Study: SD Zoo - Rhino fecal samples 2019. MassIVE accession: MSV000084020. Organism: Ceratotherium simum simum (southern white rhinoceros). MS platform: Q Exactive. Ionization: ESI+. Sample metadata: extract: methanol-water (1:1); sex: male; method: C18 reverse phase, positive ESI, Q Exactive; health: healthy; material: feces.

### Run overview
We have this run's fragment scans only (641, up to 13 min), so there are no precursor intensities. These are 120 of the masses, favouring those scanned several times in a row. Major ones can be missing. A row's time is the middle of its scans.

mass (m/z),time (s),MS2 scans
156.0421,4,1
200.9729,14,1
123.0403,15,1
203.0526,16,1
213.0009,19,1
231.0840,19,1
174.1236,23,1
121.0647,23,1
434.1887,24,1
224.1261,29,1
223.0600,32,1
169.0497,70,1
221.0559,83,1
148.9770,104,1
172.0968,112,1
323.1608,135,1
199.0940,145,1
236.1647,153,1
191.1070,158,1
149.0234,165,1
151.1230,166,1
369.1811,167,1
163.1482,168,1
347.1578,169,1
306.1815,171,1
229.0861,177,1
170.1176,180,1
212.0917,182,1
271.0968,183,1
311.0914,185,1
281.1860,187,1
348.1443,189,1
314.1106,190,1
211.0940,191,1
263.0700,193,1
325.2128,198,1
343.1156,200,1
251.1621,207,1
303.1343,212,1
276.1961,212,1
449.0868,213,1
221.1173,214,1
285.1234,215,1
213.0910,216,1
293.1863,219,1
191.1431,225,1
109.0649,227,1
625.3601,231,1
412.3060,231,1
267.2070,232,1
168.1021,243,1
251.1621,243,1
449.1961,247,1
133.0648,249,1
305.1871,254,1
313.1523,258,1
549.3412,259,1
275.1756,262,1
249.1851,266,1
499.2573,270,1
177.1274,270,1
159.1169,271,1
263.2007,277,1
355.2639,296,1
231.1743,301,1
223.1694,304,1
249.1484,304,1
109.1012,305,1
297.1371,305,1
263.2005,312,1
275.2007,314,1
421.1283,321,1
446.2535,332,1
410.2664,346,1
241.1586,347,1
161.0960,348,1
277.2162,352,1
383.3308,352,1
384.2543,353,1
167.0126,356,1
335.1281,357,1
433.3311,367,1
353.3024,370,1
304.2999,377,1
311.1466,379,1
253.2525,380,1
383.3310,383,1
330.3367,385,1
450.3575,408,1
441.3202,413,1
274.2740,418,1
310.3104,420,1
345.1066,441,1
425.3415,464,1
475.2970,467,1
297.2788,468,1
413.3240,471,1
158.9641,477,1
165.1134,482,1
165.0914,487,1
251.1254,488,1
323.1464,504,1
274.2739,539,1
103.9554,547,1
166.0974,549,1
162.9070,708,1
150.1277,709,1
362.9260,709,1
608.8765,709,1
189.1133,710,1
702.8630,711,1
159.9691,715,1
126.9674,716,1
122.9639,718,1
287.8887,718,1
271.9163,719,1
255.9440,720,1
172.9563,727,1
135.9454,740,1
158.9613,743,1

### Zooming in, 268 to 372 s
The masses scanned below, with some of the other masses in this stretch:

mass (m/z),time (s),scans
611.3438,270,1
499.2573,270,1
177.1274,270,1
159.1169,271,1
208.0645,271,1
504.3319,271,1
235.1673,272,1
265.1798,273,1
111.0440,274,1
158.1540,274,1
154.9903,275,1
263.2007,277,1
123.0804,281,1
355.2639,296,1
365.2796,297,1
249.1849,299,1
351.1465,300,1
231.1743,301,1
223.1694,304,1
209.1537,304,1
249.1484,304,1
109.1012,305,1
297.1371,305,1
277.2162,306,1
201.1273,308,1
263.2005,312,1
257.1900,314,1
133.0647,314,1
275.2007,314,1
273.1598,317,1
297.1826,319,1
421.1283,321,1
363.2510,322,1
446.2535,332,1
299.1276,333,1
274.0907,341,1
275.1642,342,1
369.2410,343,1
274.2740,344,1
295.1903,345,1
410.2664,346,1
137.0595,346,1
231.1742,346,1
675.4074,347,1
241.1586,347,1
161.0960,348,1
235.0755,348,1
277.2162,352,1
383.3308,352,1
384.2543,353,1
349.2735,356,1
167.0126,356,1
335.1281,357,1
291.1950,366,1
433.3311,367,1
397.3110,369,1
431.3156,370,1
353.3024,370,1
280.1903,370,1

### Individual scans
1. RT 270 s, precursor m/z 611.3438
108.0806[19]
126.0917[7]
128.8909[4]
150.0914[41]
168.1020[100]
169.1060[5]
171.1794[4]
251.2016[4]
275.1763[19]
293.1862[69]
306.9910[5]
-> Ion formula probably C33H47N4O7+. Likely class: Tetrapyrroles and derivatives. This scan alone may not settle the call.
Annotated peaks: 293.1862: C16H25N2O3+ | 275.1763: C16H23N2O2+ | 251.2016: C16H27O2+ | 168.1020: C9H14NO2+ | 150.0914: C9H12NO+ | 126.0917: C7H12NO+ | 108.0806: C7H10N+

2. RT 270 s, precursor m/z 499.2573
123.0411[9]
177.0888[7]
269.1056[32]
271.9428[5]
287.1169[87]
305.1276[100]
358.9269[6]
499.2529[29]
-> Ion formula probably C29H36N2NaO4+. This ion alone may not settle the call.

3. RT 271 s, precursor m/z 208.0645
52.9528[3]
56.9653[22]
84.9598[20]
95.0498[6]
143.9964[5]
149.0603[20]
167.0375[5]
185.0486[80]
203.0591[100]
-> Reads as calcium adduct ion (CaC9H14NO2+).

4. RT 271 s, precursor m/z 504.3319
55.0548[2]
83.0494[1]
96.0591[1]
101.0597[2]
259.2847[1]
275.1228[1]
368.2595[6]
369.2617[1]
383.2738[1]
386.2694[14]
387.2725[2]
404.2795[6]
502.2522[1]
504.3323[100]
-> Likely formula C29H45NO6 ([M+H]+, ion C29H46NO6+).
Annotated peaks: 504.3323: C29H46NO6+ precursor | 404.2795: C24H38NO4+ | 386.2694: C24H36NO3+ | 368.2595: C24H34NO2+ | 101.0597: C5H9O2+ | 83.0494: C5H7O+ | 55.0548: C4H7+

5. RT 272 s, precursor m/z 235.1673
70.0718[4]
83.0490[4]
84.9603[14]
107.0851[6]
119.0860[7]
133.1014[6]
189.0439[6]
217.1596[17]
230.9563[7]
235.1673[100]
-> Low-mass fragments fit 83.0490 C5H7O+.

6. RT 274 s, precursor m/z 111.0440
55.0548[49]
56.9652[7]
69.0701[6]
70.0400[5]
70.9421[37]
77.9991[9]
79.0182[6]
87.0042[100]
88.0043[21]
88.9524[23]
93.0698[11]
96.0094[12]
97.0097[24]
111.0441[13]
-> Likely formula C6H6O2 ([M+H]+, ion C6H7O2+).

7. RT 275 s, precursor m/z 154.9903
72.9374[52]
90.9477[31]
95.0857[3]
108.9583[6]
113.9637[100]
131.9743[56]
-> Reads as inorganic or metal-containing ion.

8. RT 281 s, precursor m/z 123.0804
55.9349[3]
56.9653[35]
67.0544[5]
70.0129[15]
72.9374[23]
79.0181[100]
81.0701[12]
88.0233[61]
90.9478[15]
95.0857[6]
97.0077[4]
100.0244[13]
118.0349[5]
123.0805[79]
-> Likely formula C8H10O ([M+H]+, ion C8H11O+).

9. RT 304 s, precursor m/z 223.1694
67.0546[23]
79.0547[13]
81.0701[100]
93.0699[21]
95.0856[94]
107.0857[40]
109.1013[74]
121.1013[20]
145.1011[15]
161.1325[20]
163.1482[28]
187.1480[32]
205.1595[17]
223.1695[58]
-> Level 3: related to the [M+H-H2O]+ ion of 5-hydroxyculmorin, CC1(C)C(O)CCC2(C)C3C(O)CC2(C)C(O)C31, with -CH2 (-14.0157 Da). Ion formula C14H23O2+. The formula is firmer than the structure.
Annotated peaks: 223.1695: C14H23O2+ precursor | 205.1595: C14H21O+ (H2O lost) | 187.1480: C14H19+ (2 H2O lost) | 163.1482: C12H19+ (C2H4O2 lost) | 161.1325: C12H17+ (C2H6O2 lost) | 145.1011: C11H13+ | 121.1013: C9H13+ | 109.1013: C8H13+ | 107.0857: C8H11+ | 95.0856: C7H11+ | 93.0699: C7H9+ | 81.0701: C6H9+ | 79.0547: C6H7+ | 67.0546: C5H7+

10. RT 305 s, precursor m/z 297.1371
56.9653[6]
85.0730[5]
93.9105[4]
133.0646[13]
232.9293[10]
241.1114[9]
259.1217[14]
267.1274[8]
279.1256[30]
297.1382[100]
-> Ranked ion formulas (unconfirmed): C15H22ClN2O2+ 0.12. Losses from the precursor: H2O to 279.1256, CH2O to 267.1274. Low-mass fragments fit 133.0646 C9H9O+.

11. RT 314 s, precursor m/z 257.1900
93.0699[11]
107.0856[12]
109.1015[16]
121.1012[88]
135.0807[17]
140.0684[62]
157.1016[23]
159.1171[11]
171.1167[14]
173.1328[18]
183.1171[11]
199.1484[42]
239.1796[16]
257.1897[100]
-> Composition C18H25O+; not identified further.
Candidates for C18H26O2 [M+H-H2O]+, with the chance of each: CC(=O)C=CC=C(C)C=CC1=C(C)C(O)CCC1(C)C: 0.15 | CC(=O)C=CC=C(C)C=CC1C(C)=CC(O)CC1(C)C: 0.11 | something else: 0.74
Annotated peaks: 257.1897: C18H25O+ precursor | 239.1796: C18H23+ (H2O lost) | 199.1484: C15H19+ (C3H6O lost) | 183.1171: C14H15+ (C4H10O lost) | 173.1328: C13H17+ (C5H8O lost) | 171.1167: C13H15+ (C5H10O lost) | 159.1171: C12H15+ (C6H10O lost) | 157.1016: C12H13+ | 135.0807: C9H11O+ | 121.1012: C9H13+ | 109.1015: C8H13+ | 107.0856: C8H11+ | 93.0699: C7H9+

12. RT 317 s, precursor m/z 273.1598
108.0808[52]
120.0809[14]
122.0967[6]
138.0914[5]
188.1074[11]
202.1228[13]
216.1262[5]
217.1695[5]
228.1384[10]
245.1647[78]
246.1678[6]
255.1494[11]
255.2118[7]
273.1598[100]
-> Likely formula C16H20N2O2 ([M+H]+, ion C16H21N2O2+).
Candidates for C16H20N2O2 [M+H]+, with the chance of each: CCc1c(C=O)[nH]c(C=C2NC(=O)C(C)=C2C)c1CC: 0.07 | CCC1=C(C)C(=O)NC1=Cc1[nH]c(C=O)c(CC)c1C: 0.07 | CCc1c(C=O)[nH]c(-c2[nH]c(C=O)c(CC)c2C)c1C: 0.03 | something else: 0.83
Annotated peaks: 273.1598: C16H21N2O2+ precursor | 255.1494: C16H19N2O+ (H2O lost) | 245.1647: C15H21N2O+ (CO lost) | 228.1384: C15H18NO+ (CH3NO lost) | 217.1695: C14H21N2+ (C2O2 lost) | 202.1228: C13H16NO+ (C3H5NO lost) | 188.1074: C12H14NO+ (C4H7NO lost) | 138.0914: C8H12NO+ | 122.0967: C8H12N+ | 120.0809: C8H10N+ | 108.0808: C7H10N+

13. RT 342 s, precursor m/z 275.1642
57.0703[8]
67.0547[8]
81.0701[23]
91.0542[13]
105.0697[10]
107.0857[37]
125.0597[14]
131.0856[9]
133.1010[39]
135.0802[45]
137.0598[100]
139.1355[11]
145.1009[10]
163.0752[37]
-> Composition C17H23O3+; not identified further.
Annotated peaks: 163.0752: C10H11O2+ | 145.1009: C11H13+ | 137.0598: C8H9O2+ | 135.0802: C9H11O+ | 133.1010: C10H13+ | 131.0856: C10H11+ | 125.0597: C7H9O2+ | 107.0857: C8H11+ | 105.0697: C8H9+ | 91.0542: C7H7+ | 81.0701: C6H9+ | 67.0547: C5H7+ | 57.0703: C4H9+

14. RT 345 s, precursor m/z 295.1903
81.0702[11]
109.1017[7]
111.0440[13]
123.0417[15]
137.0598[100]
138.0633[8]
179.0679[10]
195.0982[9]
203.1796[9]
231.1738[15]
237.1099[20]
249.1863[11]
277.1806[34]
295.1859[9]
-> Composition C17H27O4+; not identified further.
Annotated peaks: 277.1806: C17H25O3+ (H2O lost) | 231.1738: C16H23O+ (CH2O2 + H2O lost) | 203.1796: C15H23+ (C2H4O4 lost) | 137.0598: C8H9O2+ | 111.0440: C6H7O2+ | 109.1017: C8H13+ | 81.0702: C6H9+

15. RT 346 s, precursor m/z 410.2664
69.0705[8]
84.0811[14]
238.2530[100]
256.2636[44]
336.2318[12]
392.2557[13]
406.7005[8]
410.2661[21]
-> Lipid LPE O-14:1 (C19H40NO6P, [M+H]+); chains and positions are not fixed.
Annotated peaks: 410.2661: C19H41NO6P+ precursor | 392.2557: C19H39NO5P+ (H2O lost) | 256.2636: C16H34NO+ | 238.2530: C16H32N+ | 84.0811: C5H10N+ | 69.0705: C5H9+

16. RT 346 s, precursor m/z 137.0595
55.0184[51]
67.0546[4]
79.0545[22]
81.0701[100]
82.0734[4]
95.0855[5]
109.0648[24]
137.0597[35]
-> Composition C8H9O2+; not identified further.
Annotated peaks: 137.0597: C8H9O2+ precursor | 109.0648: C7H9O+ (CO lost) | 81.0701: C6H9+ (C2O2 lost) | 79.0545: C6H7+ (C2H2O2 lost) | 55.0184: C3H3O+ (C5H6O lost)

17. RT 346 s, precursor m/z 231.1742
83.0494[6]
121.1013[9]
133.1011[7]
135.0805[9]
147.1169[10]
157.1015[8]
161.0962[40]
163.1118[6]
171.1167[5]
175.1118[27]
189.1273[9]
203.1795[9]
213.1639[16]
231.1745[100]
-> Composition C16H23O+; not identified further.
Annotated peaks: 231.1745: C16H23O+ precursor | 213.1639: C16H21+ (H2O lost) | 203.1795: C15H23+ (CO lost) | 189.1273: C13H17O+ (C3H6 lost) | 175.1118: C12H15O+ (C4H8 lost) | 171.1167: C13H15+ (C3H8O lost) | 163.1118: C11H15O+ (C5H8 lost) | 161.0962: C11H13O+ (C5H10 lost) | 157.1015: C12H13+ (C4H10O lost) | 147.1169: C11H15+ (C5H8O lost) | 135.0805: C9H11O+ (C7H12 lost) | 133.1011: C10H13+ (C6H10O lost) | 121.1013: C9H13+ | 83.0494: C5H7O+

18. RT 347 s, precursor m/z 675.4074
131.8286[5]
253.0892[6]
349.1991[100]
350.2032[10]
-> Composition C36H60NaO10+; not identified further.
Annotated peaks: 349.1991: C18H30NaO5+

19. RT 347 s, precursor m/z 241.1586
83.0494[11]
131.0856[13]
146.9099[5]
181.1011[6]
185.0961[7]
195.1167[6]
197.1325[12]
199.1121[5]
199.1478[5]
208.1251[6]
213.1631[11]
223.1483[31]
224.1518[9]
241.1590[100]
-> Composition C17H21O+; not identified further.
Annotated peaks: 241.1590: C17H21O+ precursor | 223.1483: C17H19+ (H2O lost) | 213.1631: C16H21+ (CO lost) | 208.1251: C16H16+• | 199.1478: C15H19+ (C2H2O lost) | 199.1121: C14H15O+ (C3H6 lost) | 197.1325: C15H17+ (C2H4O lost) | 195.1167: C15H15+ (C2H6O lost) | 185.0961: C13H13O+ (C4H8 lost) | 181.1011: C14H13+ (C3H8O lost) | 131.0856: C10H11+ | 83.0494: C5H7O+

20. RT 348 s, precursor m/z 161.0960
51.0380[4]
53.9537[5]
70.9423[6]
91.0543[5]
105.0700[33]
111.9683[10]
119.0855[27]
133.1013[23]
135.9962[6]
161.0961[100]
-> Composition C11H13O+; not identified further.
Annotated peaks: 161.0961: C11H13O+ precursor | 133.1013: C10H13+ (CO lost) | 119.0855: C9H11+ (C2H2O lost) | 105.0700: C8H9+ (C3H4O lost) | 91.0543: C7H7+ (C4H6O lost)

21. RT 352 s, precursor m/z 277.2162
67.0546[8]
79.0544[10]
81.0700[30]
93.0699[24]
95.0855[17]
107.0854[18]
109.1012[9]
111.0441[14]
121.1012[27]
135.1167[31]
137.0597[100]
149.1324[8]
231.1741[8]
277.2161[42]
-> Composition C18H29O2+; not identified further.
Annotated peaks: 277.2161: C18H29O2+ precursor | 231.1741: C16H23O+ (C2H6O lost) | 149.1324: C11H17+ | 137.0597: C8H9O2+ | 135.1167: C10H15+ | 121.1012: C9H13+ | 111.0441: C6H7O2+ | 109.1012: C8H13+ | 107.0854: C8H11+ | 95.0855: C7H11+ | 93.0699: C7H9+ | 81.0700: C6H9+ | 79.0544: C6H7+ | 67.0546: C5H7+

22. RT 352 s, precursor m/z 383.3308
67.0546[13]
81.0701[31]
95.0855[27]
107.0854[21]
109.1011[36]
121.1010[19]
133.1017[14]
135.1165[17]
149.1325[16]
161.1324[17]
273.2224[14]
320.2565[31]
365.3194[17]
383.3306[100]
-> Composition C27H43O+; not identified further.
Annotated peaks: 383.3306: C27H43O+ precursor | 273.2224: C19H29O+ | 161.1324: C12H17+ | 149.1325: C11H17+ | 135.1165: C10H15+ | 133.1017: C10H13+ | 121.1010: C9H13+ | 109.1011: C8H13+ | 107.0854: C8H11+ | 95.0855: C7H11+ | 81.0701: C6H9+ | 67.0546: C5H7+

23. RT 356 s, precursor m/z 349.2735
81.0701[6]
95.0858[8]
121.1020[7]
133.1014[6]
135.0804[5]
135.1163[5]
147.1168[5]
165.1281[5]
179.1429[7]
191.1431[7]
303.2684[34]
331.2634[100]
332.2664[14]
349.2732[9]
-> Composition C22H37O3+; not identified further.
Annotated peaks: 349.2732: C22H37O3+ precursor | 331.2634: C22H35O2+ (H2O lost) | 303.2684: C21H35O+ (CH2O2 lost) | 191.1431: C13H19O+ | 179.1429: C12H19O+ | 165.1281: C11H17O+ | 147.1168: C11H15+ | 135.1163: C10H15+ | 135.0804: C9H11O+ | 133.1014: C10H13+ | 121.1020: C9H13+ | 95.0858: C7H11+ | 81.0701: C6H9+

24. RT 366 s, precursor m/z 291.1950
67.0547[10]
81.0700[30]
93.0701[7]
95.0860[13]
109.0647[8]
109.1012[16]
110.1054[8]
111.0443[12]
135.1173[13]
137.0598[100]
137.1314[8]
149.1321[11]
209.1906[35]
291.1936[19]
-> Ion formula probably C18H27O3+.
Annotated peaks: 291.1936: C18H27O3+ precursor | 209.1906: C14H25O+ (C4H2O2 lost) | 149.1321: C11H17+ | 137.0598: C8H9O2+ | 135.1173: C10H15+ | 111.0443: C6H7O2+ | 109.1012: C8H13+ | 109.0647: C7H9O+ | 95.0860: C7H11+ | 93.0701: C7H9+ | 81.0700: C6H9+ | 67.0547: C5H7+

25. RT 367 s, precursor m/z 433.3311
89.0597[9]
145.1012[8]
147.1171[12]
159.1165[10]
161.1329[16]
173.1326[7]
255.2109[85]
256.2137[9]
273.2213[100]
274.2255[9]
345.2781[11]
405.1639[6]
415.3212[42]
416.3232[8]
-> Likely formula C27H44O4 ([M+H]+, ion C27H45O4+).
Annotated peaks: 415.3212: C27H43O3+ (H2O lost) | 345.2781: C23H37O2+ (C4H8O2 lost) | 273.2213: C19H29O+ | 255.2109: C19H27+ | 173.1326: C13H17+ | 161.1329: C12H17+ | 159.1165: C12H15+ | 147.1171: C11H15+ | 145.1012: C11H13+

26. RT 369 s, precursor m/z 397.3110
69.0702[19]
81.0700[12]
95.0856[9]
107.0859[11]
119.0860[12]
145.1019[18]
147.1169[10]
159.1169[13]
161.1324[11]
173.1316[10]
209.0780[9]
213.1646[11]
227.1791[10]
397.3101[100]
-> Composition C27H41O2+; not identified further. Likely class: Steroids and steroid derivatives.
Annotated peaks: 397.3101: C27H41O2+ precursor | 227.1791: C17H23+ | 213.1646: C16H21+ | 173.1316: C13H17+ | 161.1324: C12H17+ | 159.1169: C12H15+ | 147.1169: C11H15+ | 145.1019: C11H13+ | 119.0860: C9H11+ | 107.0859: C8H11+ | 95.0856: C7H11+ | 81.0700: C6H9+ | 69.0702: C5H9+

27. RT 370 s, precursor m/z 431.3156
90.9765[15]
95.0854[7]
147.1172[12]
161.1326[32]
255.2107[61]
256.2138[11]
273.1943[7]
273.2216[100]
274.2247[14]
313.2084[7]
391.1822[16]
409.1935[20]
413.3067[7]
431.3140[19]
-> Composition C27H43O4+; not identified further. Likely class: Steroids and steroid derivatives.
Candidates for C27H42O4 [M+H]+, with the chance of each: C=C1COC2(OC3CC4C5CCC6CC(O)CCC6(C)C5CCC4(C)C3C2C)C(O)C1 (in silico): 0.11 | something else: 0.89
Annotated peaks: 431.3140: C27H43O4+ precursor | 273.2216: C19H29O+ | 255.2107: C19H27+ | 161.1326: C12H17+ | 147.1172: C11H15+ | 95.0854: C7H11+

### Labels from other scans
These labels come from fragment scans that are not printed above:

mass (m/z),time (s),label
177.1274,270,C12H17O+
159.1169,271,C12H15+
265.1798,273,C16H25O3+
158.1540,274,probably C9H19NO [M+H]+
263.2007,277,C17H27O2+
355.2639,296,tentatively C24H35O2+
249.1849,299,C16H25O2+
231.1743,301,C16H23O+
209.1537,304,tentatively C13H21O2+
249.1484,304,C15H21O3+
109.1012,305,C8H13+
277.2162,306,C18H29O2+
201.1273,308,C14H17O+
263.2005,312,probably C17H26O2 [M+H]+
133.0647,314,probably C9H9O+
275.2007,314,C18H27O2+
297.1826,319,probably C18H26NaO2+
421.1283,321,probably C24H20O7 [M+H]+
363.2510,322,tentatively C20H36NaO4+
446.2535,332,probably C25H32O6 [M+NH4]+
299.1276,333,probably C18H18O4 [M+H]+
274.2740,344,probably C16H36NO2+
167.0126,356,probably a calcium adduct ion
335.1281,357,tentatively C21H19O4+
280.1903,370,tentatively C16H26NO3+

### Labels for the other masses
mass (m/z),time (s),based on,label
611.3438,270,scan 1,tentatively C33H47N4O7+
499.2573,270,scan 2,tentatively C29H36N2NaO4+
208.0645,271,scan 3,probably a calcium adduct ion
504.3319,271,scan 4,probably C29H45NO6 [M+H]+
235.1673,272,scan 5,unassigned
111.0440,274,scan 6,probably C6H6O2 [M+H]+
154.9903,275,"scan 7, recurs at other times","probably an inorganic or metal-containing ion (perhaps background, or a peak's tail)"
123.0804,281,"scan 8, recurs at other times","probably C8H10O [M+H]+ (perhaps background, or a peak's tail)"
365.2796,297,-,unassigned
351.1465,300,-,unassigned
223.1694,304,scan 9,C14H23O2+
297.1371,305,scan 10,unassigned
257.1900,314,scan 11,C18H25O+
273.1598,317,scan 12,probably C16H20N2O2 [M+H]+
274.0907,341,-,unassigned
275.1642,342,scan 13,C17H23O3+
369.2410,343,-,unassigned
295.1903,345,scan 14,C17H27O4+
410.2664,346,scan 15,"LPE O-14:1, C19H40NO6P [M+H]+"
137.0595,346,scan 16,C8H9O2+
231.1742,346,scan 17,C16H23O+
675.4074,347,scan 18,C36H60NaO10+
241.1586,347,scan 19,C17H21O+
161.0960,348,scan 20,C11H13O+
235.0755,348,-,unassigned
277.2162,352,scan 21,C18H29O2+
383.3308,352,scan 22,C27H43O+
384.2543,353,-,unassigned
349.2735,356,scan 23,C22H37O3+
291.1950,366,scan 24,tentatively C18H27O3+
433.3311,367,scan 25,probably C27H44O4 [M+H]+
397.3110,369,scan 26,C27H41O2+
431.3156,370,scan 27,C27H43O4+
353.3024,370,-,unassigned